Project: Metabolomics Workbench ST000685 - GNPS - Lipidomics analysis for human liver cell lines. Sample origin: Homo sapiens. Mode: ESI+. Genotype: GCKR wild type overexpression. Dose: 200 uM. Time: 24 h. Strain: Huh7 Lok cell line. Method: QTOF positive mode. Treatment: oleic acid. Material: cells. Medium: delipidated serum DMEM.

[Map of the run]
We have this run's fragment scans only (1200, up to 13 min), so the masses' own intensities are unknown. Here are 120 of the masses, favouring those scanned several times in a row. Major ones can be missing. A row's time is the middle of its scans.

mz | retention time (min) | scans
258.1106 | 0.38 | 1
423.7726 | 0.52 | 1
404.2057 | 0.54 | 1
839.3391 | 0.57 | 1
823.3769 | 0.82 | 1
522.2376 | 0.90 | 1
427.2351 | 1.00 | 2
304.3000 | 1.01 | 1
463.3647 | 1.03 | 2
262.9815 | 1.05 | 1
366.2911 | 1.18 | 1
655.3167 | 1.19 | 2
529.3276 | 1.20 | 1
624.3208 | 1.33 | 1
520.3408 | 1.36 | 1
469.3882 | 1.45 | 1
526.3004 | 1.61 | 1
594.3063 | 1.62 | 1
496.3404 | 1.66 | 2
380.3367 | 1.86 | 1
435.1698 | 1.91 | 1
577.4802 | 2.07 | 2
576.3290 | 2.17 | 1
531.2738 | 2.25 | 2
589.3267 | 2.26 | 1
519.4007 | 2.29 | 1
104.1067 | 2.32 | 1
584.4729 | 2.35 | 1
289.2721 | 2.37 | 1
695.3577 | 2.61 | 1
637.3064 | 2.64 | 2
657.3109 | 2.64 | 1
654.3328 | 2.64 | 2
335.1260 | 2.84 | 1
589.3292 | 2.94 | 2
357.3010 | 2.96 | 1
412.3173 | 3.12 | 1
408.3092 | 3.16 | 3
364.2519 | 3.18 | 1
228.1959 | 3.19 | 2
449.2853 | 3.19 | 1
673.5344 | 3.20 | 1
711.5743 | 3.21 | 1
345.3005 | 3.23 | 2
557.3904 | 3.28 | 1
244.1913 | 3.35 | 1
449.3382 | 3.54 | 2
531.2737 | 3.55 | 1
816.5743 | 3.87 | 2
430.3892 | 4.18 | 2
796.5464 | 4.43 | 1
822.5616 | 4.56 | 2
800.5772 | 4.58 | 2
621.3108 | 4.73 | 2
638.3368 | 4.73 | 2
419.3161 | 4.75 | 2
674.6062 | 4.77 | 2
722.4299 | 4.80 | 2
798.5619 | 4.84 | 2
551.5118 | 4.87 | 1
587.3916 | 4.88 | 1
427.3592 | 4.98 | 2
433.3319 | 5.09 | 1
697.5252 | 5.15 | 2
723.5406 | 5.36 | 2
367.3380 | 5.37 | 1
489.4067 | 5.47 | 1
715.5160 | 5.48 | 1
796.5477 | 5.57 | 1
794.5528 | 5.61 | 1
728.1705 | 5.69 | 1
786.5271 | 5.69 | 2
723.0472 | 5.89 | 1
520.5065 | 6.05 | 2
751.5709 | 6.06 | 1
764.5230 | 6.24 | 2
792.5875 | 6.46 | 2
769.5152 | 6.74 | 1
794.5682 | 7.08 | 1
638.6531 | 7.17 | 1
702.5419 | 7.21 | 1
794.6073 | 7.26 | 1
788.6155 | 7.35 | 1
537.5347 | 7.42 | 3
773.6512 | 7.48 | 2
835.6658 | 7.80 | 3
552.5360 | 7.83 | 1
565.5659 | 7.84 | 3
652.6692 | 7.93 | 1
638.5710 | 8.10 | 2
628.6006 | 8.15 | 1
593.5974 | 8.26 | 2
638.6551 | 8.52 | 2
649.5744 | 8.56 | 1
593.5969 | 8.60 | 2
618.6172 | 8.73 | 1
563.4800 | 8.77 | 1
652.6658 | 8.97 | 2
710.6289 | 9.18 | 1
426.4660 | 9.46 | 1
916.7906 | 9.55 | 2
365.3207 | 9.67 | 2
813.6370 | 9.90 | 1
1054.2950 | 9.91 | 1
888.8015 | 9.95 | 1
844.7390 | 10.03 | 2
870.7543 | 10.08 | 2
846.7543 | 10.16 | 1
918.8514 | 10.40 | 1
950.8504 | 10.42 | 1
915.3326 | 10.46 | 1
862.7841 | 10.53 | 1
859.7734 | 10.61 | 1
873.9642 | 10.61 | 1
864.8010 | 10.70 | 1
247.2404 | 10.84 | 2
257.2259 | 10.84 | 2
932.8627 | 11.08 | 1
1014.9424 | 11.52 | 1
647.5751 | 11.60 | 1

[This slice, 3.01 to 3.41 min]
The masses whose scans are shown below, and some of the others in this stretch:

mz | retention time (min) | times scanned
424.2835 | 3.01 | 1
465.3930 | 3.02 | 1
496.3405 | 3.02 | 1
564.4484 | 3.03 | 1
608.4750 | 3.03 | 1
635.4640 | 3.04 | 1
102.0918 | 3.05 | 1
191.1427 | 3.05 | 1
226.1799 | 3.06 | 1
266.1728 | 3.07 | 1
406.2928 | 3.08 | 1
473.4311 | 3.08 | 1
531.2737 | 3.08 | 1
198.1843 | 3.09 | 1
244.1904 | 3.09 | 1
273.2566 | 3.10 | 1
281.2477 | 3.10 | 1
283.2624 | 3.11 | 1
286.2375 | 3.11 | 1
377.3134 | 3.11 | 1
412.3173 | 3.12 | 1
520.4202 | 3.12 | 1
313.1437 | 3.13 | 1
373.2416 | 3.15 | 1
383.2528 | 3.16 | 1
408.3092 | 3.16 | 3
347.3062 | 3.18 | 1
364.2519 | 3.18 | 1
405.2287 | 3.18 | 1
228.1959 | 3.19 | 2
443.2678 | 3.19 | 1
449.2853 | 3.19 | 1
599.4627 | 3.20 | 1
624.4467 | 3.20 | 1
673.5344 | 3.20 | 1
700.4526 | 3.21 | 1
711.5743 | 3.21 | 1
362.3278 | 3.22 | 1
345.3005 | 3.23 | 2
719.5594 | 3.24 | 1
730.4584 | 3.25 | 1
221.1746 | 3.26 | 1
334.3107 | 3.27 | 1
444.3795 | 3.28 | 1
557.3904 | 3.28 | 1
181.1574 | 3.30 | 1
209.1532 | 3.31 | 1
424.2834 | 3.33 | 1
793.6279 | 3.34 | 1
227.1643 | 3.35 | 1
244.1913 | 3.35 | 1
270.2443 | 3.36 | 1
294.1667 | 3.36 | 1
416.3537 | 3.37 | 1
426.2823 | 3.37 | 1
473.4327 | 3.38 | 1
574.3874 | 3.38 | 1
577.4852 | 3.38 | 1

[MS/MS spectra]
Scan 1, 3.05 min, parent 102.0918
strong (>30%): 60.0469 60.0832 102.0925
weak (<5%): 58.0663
Best ion formula, uncertain: C5H12NO+.

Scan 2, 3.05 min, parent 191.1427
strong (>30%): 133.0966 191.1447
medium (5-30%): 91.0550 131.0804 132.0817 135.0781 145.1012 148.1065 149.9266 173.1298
Losses from the precursor: C2H6O to 145.1012. By mass alone: 145.1012 C11H13+, 91.0550 C7H7+. Possible markers: 91.0550 (benzyl or tropylium).

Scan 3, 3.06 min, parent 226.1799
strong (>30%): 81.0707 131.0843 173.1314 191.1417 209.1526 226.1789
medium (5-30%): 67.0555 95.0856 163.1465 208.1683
Ion formula C13H24NO2+; adduct and structure open.
Assigned peaks:
  95.0856: C7H11+
  131.0843: C10H11+
  173.1314: C13H17+
  191.1417: C13H19O+
  208.1683: C13H22NO+
  209.1526: C13H21O2+
  226.1789: C13H24NO2+ (precursor)

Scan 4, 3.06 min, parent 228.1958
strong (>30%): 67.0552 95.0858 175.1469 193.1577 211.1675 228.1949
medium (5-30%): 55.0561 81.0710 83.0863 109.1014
Ion formula C13H26NO2+; adduct and structure open. Likely class: Fatty Acyls.
Assigned peaks:
  83.0863: C6H11+
  95.0858: C7H11+
  109.1014: C8H13+
  175.1469: C13H19+
  193.1577: C13H21O+
  211.1675: C13H23O2+
  228.1949: C13H26NO2+ (precursor)

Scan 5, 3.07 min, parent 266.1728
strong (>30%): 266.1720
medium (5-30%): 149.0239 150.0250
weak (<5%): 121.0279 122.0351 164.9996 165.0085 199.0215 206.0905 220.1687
Ion formula C13H25NNaO3+; adduct and structure open. Another ion of the same compound would help confirm this.

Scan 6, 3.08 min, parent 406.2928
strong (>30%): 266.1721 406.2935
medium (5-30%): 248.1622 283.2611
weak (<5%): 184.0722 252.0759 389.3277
Best ion formula, uncertain: C22H41NNaO4+.
Assigned peaks:
  248.1622: C13H23NNaO2+
  266.1721: C13H25NNaO3+
  283.2611: C18H35O2+
  406.2935: C22H41NNaO4+ (precursor)

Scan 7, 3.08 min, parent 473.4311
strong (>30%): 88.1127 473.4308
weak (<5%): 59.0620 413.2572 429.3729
By mass alone: 88.1127 C5H14N+. Ranked ion formulas (unconfirmed): C27H57N2O4+ 0.36.

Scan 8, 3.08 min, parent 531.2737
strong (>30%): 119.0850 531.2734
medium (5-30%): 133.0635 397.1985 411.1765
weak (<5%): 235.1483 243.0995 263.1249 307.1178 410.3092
By mass alone: 119.0850 C9H11+. Ranked ion formulas (unconfirmed): C28H44NaO6S+ 0.10.

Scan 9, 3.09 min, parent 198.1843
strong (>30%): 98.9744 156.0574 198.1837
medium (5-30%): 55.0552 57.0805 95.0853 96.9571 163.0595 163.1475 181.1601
Ion formula C12H24NO+; adduct and structure open. A better scan would help confirm this.

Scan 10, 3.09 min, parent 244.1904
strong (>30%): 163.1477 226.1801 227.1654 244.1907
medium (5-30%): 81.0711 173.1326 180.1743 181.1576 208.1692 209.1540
Ion C13H26NO3+, likely [M+H]+ of C13H25NO3; structure open.
Assigned peaks:
  163.1477: C12H19+
  173.1326: C13H17+
  180.1743: C12H22N+
  181.1576: C12H21O+
  208.1692: C13H22NO+
  209.1540: C13H21O2+
  226.1801: C13H24NO2+
  244.1907: C13H26NO3+ (precursor)
Candidates for C13H25NO3 [M+H]+, with the chance of each:
  N-Undecanoylglycine, CCCCCCCCCCC(=O)NCC(=O)O, p=0.37
  other, p=0.63

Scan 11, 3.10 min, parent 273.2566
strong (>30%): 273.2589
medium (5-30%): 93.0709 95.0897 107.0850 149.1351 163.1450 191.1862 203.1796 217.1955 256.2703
Best ion formula, uncertain: C20H33+.

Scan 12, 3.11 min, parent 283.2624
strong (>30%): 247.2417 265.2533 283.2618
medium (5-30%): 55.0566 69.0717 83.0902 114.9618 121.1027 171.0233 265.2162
Ion C18H35O2+, likely [M+H]+ of C18H34O2; structure open.

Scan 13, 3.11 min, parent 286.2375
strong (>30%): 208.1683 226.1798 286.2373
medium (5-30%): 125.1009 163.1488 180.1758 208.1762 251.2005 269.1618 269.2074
Losses from the precursor: H2O + NH3 to 251.2005. Ranked ion formulas (unconfirmed): C16H32NO3+ 0.69. The first would be C16H31NO3 as [M+H]+. Under C16H32NO3+: fragment formulas: 251.2005 C16H27O2+, 226.1798 C13H24NO2+, 208.1683 C13H22NO+.

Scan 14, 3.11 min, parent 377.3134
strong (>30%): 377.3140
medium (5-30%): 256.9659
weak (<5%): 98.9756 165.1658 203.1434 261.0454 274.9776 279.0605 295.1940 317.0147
Best ion formula, uncertain: C21H42N2NaO2+. Another ion of the same compound would help confirm this.

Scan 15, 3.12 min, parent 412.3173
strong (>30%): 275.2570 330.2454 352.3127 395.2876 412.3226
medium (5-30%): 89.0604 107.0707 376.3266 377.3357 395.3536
By mass alone: 107.0707 C4H11O3+, 89.0604 C4H9O2+.

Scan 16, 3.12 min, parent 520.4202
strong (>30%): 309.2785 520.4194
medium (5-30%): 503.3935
Best ion formula, uncertain: C28H58NO7+. A better scan would help confirm this. Much of the strong signal is not assigned to this ion.

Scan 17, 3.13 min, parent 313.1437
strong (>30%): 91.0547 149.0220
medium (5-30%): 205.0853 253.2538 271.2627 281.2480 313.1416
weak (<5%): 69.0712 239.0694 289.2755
Likely Benzyl butyl phthalate, CCCCOC(=O)c1ccccc1C(=O)OCc1ccccc1 or a close isomer (C19H20O4, [M+H]+). Likely class: Benzene and substituted derivatives.
Assigned peaks:
  91.0547: C7H7+
  149.0220: C8H5O3+
  205.0853: C12H13O3+
  313.1416: C19H21O4+ (precursor)
Candidates for C19H20O4 [M+H]+, with the chance of each:
  Benzyl butyl phthalate, CCCCOC(=O)c1ccccc1C(=O)OCc1ccccc1, p=0.49
  other, p=0.51

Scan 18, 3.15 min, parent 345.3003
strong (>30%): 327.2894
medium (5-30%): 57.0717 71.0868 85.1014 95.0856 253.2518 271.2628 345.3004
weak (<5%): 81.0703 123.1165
Likely the lipid MG 17:0 (C20H40O4, [M+H]+).
Assigned peaks:
  81.0703: C6H9+
  85.1014: C6H13+
  95.0856: C7H11+
  123.1165: C9H15+
  253.2518: C17H33O+
  271.2628: C17H35O2+
  327.2894: C20H39O3+
  345.3004: C20H41O4+ (precursor)

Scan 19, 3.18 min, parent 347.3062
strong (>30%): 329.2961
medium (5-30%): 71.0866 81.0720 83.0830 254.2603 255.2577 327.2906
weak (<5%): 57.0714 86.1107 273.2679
Best ion formula, uncertain: C20H41O4+. What was isolated is the M+2 isotope of that ion.

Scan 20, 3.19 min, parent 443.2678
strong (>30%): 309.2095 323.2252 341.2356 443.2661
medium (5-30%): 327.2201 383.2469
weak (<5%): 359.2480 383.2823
Losses from the precursor: C2H4O2 to 383.2469. Ranked ion formulas (unconfirmed): C20H45O6P2+ 0.19.

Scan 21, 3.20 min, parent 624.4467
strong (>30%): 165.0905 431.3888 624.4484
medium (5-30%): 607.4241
Ion C35H62NO8+, likely [M+NH4]+ of C35H58O8; structure open. Likely class: Prenol lipids.
Assigned peaks:
  165.0905: C10H13O2+
  431.3888: C29H51O2+
  624.4484: C35H62NO8+ (precursor)
Candidates for C35H58O8 [M+NH4]+, with the chance of each:
  Cc1c(C)c2c(c(C)c1OC1OC(C(=O)O)C(O)C(O)C1O)CCC(C)(CCCC(C)CCCC(C)CCCC(C)C)O2 (in silico), p=0.23
  other, p=0.77

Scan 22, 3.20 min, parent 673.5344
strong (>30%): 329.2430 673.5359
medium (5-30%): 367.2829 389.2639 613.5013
Ranked ion formulas (unconfirmed): C37H73N2O8+ 0.11.

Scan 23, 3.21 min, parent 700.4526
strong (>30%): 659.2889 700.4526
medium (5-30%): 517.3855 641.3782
Best ion formula, uncertain: C35H68NNaO9P+.

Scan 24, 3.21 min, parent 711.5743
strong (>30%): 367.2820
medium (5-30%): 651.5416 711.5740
Appears at about the same time as scan 18, and the two masses fit one molecule, C20H40O4, as [M+H]+ there and [2M+Na]+ here. Likely the lipid MG 17:0 (C20H40O4, [2M+Na]+). Another ion of the same compound would help confirm this.

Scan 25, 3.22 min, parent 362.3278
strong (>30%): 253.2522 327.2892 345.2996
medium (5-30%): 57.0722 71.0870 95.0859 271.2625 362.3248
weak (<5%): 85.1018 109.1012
Comes out with scan 18, and together they fit one molecule, C20H40O4, as [M+H]+ there and [M+NH4]+ here. Likely the lipid MG 17:0 (C20H40O4, [M+NH4]+).
Assigned peaks:
  85.1018: C6H13+
  95.0859: C7H11+
  253.2522: C17H33O+
  271.2625: C17H35O2+
  327.2892: C20H39O3+
  345.2996: C20H41O4+
  362.3248: C20H44NO4+ (precursor)

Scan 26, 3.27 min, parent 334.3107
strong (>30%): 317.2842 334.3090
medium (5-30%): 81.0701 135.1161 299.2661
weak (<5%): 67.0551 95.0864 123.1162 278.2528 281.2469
Ion formula C22H40NO+; adduct and structure open.
Assigned peaks:
  67.0551: C5H7+
  81.0701: C6H9+
  123.1162: C9H15+
  135.1161: C10H15+
  317.2842: C22H37O+
  334.3090: C22H40NO+ (precursor)

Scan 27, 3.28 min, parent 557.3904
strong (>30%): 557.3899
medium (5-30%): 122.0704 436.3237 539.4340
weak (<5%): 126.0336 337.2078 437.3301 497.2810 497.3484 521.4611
Ion C32H53N4O2S+, likely [M]+ of C32H53N4O2S; structure open. Likely class: Diazines.
Assigned peaks:
  122.0704: C6H8N3+
  337.2078: C19H31NO2S+•
  436.3237: C26H46NO2S+
  437.3301: C24H45N4OS+
  557.3899: C32H53N4O2S+ (precursor)
Candidates for C32H53N4O2S [M]+, with the chance of each:
  CCCCCCCCC=CCCCCCCCCCC(=O)OCCc1sc[n+](Cc2cnc(C)nc2N)c1C (in silico), p=0.12
  CCCCCCCCC=CCCCCCCCCCC(=O)Nc1nc(C)ncc1C[n+]1csc(CCO)c1C (in silico), p=0.08
  other, p=0.80

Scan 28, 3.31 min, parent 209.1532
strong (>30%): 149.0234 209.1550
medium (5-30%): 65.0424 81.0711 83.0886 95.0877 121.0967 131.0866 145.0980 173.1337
Best ion formula, uncertain: C13H21O2+. Another ion of the same compound would help confirm this. Much of the strong signal is not assigned to this ion.

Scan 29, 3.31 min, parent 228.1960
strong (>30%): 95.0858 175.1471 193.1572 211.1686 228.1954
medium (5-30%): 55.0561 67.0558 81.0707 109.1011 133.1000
Ion formula C13H26NO2+; adduct and structure open. Likely class: Fatty Acyls.
Assigned peaks:
  81.0707: C6H9+
  95.0858: C7H11+
  109.1011: C8H13+
  133.1000: C10H13+
  175.1471: C13H19+
  193.1572: C13H21O+
  211.1686: C13H23O2+
  228.1954: C13H26NO2+ (precursor)

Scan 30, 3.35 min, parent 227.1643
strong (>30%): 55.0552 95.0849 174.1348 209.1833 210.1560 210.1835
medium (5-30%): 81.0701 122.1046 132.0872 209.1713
Best ion formula, uncertain: C13H23O3+.

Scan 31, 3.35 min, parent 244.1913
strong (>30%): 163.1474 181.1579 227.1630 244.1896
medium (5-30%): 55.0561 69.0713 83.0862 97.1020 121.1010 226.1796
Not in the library, but it fragments like Brassylic acid (O=C(O)CCCCCCCCCCCC(=O)O) offset by -0.9840 = +HN -O. Likely C13H25NO3, observed as [M+H]+. The formula is firmer than the structure.
Assigned peaks:
  83.0862: C6H11+
  121.1010: C9H13+
  163.1474: C12H19+
  181.1579: C12H21O+
  226.1796: C13H24NO2+
  227.1630: C13H23O3+
  244.1896: C13H26NO3+ (precursor)

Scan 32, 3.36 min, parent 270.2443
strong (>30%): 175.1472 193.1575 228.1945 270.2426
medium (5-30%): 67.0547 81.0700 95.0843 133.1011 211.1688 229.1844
Ion formula C16H32NO2+; adduct and structure open.
Assigned peaks:
  67.0547: C5H7+
  81.0700: C6H9+
  95.0843: C7H11+
  133.1011: C10H13+
  175.1472: C13H19+
  193.1575: C13H21O+
  211.1688: C13H23O2+
  228.1945: C13H26NO2+
  270.2426: C16H32NO2+ (precursor)

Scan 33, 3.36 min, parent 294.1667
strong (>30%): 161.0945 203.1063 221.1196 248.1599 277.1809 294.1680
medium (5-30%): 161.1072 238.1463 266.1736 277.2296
Losses from the precursor: CH2O2 to 248.1599.

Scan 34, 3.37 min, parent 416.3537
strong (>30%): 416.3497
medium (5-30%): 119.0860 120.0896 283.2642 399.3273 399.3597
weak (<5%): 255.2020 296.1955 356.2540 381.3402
Losses from the precursor: NH3 to 399.3273. By mass alone: 119.0860 C9H11+.

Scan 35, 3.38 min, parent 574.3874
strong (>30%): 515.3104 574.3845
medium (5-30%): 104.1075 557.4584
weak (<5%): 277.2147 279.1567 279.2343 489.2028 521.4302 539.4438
Ion C28H58NNaO7P+, likely [M+Na]+ of C28H58NO7P; structure open. Likely class: Glycerophospholipids.
Assigned peaks:
  104.1075: C5H14NO+
  515.3104: C25H49NaO7P+
  574.3845: C28H58NNaO7P+ (precursor)

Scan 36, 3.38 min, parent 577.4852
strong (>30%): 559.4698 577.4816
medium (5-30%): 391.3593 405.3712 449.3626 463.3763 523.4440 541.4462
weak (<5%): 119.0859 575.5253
By mass alone: 119.0859 C9H11+. Ranked ion formulas (unconfirmed): C36H65O5+ 0.18.

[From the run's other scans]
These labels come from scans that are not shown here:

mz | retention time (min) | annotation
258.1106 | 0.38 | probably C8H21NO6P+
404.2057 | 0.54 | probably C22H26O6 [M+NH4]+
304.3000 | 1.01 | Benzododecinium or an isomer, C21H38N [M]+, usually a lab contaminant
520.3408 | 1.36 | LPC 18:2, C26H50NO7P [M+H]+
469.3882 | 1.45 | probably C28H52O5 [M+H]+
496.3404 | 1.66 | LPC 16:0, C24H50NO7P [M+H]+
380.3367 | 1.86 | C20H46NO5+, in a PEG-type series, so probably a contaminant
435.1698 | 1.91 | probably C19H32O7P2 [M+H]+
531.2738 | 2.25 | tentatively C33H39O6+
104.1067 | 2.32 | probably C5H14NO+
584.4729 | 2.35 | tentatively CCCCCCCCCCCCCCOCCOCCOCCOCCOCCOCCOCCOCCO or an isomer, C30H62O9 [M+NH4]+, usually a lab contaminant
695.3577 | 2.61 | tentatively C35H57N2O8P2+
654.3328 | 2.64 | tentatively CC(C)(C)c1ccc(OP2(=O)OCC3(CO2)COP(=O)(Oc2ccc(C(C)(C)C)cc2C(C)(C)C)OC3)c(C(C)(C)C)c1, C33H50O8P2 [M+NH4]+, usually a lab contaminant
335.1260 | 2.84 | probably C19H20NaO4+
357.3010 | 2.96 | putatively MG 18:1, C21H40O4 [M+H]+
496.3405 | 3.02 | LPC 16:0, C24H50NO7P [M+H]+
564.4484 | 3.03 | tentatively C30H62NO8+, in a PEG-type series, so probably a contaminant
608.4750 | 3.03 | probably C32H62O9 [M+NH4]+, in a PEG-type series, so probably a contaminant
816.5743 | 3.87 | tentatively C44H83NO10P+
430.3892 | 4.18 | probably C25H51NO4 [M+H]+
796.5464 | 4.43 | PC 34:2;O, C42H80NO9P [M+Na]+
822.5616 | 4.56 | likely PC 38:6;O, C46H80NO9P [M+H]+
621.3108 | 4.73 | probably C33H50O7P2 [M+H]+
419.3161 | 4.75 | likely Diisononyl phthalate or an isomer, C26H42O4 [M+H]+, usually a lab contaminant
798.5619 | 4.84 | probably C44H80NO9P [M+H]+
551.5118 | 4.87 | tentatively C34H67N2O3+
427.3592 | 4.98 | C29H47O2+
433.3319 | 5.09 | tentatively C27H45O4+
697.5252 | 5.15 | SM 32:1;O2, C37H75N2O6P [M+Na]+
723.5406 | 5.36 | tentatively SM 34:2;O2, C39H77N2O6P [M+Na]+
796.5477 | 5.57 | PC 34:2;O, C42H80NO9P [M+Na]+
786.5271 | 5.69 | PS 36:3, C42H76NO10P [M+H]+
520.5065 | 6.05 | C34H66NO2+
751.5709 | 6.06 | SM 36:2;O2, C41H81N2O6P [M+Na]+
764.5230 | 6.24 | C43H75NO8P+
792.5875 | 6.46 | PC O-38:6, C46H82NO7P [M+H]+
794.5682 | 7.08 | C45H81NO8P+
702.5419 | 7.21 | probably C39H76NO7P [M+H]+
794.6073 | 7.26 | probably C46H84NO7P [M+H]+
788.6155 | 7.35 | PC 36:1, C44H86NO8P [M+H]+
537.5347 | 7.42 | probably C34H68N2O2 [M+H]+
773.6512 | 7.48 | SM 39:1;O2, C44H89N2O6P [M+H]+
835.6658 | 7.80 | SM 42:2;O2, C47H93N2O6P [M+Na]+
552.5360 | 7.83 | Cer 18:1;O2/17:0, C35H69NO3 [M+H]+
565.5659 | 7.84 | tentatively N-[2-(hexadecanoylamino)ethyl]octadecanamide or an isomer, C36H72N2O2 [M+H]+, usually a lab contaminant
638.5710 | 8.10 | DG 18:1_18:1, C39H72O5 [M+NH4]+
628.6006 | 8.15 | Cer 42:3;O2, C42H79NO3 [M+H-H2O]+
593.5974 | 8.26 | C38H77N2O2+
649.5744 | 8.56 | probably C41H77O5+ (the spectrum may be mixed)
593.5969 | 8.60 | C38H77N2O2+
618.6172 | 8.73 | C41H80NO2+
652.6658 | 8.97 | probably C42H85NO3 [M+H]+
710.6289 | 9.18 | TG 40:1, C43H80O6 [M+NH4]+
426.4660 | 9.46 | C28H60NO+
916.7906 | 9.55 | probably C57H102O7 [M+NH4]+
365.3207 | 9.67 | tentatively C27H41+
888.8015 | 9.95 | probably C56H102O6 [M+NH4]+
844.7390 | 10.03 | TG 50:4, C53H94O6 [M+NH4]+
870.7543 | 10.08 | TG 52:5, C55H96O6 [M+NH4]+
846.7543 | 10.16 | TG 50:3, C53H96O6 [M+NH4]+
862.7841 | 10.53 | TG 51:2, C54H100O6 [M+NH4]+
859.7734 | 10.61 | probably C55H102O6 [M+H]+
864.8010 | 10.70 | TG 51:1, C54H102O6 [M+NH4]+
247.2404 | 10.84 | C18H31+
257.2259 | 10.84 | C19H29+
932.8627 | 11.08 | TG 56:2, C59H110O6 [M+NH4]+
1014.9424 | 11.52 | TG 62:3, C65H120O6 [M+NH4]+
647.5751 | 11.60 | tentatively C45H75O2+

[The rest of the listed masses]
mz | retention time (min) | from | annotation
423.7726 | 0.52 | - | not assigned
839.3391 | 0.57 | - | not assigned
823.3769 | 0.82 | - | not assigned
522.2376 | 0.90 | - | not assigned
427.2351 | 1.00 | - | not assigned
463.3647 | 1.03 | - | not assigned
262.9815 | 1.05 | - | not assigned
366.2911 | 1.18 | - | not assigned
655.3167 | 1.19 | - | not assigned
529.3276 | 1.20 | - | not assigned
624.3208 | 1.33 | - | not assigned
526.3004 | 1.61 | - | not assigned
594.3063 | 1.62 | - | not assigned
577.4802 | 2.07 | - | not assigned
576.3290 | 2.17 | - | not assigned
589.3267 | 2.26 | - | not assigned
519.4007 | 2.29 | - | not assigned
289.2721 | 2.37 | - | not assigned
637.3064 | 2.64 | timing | probably [M+H]+ of the molecule that gives 654.3328 (C33H50O8P2), usually a lab contaminant
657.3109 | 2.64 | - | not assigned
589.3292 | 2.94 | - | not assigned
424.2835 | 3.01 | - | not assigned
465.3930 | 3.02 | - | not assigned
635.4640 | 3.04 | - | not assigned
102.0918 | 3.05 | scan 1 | tentatively C5H12NO+
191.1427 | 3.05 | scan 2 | not assigned
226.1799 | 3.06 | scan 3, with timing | probably [M+H-H2O]+ of the molecule that gives 244.1904 (C13H25NO3)
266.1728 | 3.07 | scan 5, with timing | probably [M+Na]+ of the molecule that gives 244.1904 (C13H25NO3)
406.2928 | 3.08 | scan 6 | tentatively C22H41NNaO4+
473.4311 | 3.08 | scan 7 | not assigned
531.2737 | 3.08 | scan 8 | not assigned
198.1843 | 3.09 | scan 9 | probably C12H24NO+
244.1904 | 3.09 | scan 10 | probably C13H25NO3 [M+H]+
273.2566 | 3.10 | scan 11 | tentatively C20H33+
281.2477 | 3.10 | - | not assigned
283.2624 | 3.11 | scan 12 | probably C18H34O2 [M+H]+
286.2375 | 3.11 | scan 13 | not assigned
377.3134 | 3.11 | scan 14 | tentatively C21H42N2NaO2+
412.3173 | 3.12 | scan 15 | not assigned
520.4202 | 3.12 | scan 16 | tentatively C28H58NO7+ (the spectrum may be mixed), in a PEG-type series, so probably a contaminant
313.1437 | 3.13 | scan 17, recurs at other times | likely Benzyl butyl phthalate or an isomer, C19H20O4 [M+H]+, usually a lab contaminant (perhaps background, or a peak's tail)
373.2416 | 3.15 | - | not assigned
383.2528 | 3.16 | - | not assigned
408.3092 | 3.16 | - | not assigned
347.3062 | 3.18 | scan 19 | perhaps an isotope peak of C20H41O4+
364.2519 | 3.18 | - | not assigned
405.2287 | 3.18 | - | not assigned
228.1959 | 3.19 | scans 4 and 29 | C13H26NO2+
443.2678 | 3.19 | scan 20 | not assigned
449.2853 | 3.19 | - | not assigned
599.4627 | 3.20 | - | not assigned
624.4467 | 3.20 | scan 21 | probably C35H58O8 [M+NH4]+
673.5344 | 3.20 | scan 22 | not assigned
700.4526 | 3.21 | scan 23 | tentatively C35H68NNaO9P+
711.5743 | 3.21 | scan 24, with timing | probably [2M+Na]+ of the molecule that gives 345.3005 (likely MG 17:0)
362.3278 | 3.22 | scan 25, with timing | probably [M+NH4]+ of the molecule that gives 345.3005 (likely MG 17:0)
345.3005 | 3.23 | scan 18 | likely MG 17:0, C20H40O4 [M+H]+
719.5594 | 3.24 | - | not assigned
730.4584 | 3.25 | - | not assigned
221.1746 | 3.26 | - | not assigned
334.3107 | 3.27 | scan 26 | C22H40NO+
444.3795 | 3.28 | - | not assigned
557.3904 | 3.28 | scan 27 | probably C32H53N4O2S [M]+
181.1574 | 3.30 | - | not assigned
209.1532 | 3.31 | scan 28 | tentatively C13H21O2+ (the spectrum may be mixed)
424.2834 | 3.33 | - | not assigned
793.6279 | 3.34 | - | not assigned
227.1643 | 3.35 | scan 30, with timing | probably [M+H-NH3]+ of the molecule that gives 244.1913 (C13H25NO3)
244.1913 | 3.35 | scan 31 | probably C13H25NO3 [M+H]+
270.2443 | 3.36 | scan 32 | C16H32NO2+
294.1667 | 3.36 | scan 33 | not assigned
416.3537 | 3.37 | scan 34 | not assigned
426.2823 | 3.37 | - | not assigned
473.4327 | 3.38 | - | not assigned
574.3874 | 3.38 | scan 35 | probably C28H58NO7P [M+Na]+
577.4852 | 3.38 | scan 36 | not assigned
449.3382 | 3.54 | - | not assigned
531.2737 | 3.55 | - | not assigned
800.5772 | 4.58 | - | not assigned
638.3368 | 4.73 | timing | probably [M+NH4]+ of the molecule that gives 621.3108 (C33H50O7P2)
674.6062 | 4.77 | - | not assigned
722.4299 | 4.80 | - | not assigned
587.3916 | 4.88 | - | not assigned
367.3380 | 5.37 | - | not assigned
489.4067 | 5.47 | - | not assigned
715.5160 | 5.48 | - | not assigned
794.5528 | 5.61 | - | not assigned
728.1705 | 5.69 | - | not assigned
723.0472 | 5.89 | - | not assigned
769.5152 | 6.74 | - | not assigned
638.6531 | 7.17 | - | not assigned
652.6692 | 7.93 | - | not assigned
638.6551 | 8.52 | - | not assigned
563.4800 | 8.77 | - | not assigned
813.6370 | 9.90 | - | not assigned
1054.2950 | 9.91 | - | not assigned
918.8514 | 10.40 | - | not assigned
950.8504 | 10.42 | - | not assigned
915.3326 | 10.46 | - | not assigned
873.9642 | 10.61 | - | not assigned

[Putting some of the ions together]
- At 2.64 min, 2 masses probably come from one molecule, tentatively CC(C)(C)c1ccc(OP2(=O)OCC3(CO2)COP(=O)(Oc2ccc(C(C)(C)C)cc2C(C)(C)C)OC3)c(C(C)(C)C)c1 (C33H50O8P2), usually a lab contaminant: 654.3328 [M+NH4]+ and 637.3064 [M+H]+.
- At 3.09 min, 3 masses probably come from one molecule, C13H25NO3: 244.1904 [M+H]+, 266.1728 [M+Na]+ and 226.1799 [M+H-H2O]+.
- At 3.23 min, 3 masses probably come from one molecule, likely MG 17:0 (C20H40O4): 345.3005 [M+H]+, 362.3278 [M+NH4]+ and 711.5743 [2M+Na]+.
- At 3.35 min, 2 masses probably come from one molecule, C13H25NO3: 244.1913 [M+H]+ and 227.1643 [M+H-NH3]+.
- At 4.73 min, 2 masses probably come from one molecule, C33H50O7P2: 621.3108 [M+H]+ and 638.3368 [M+NH4]+.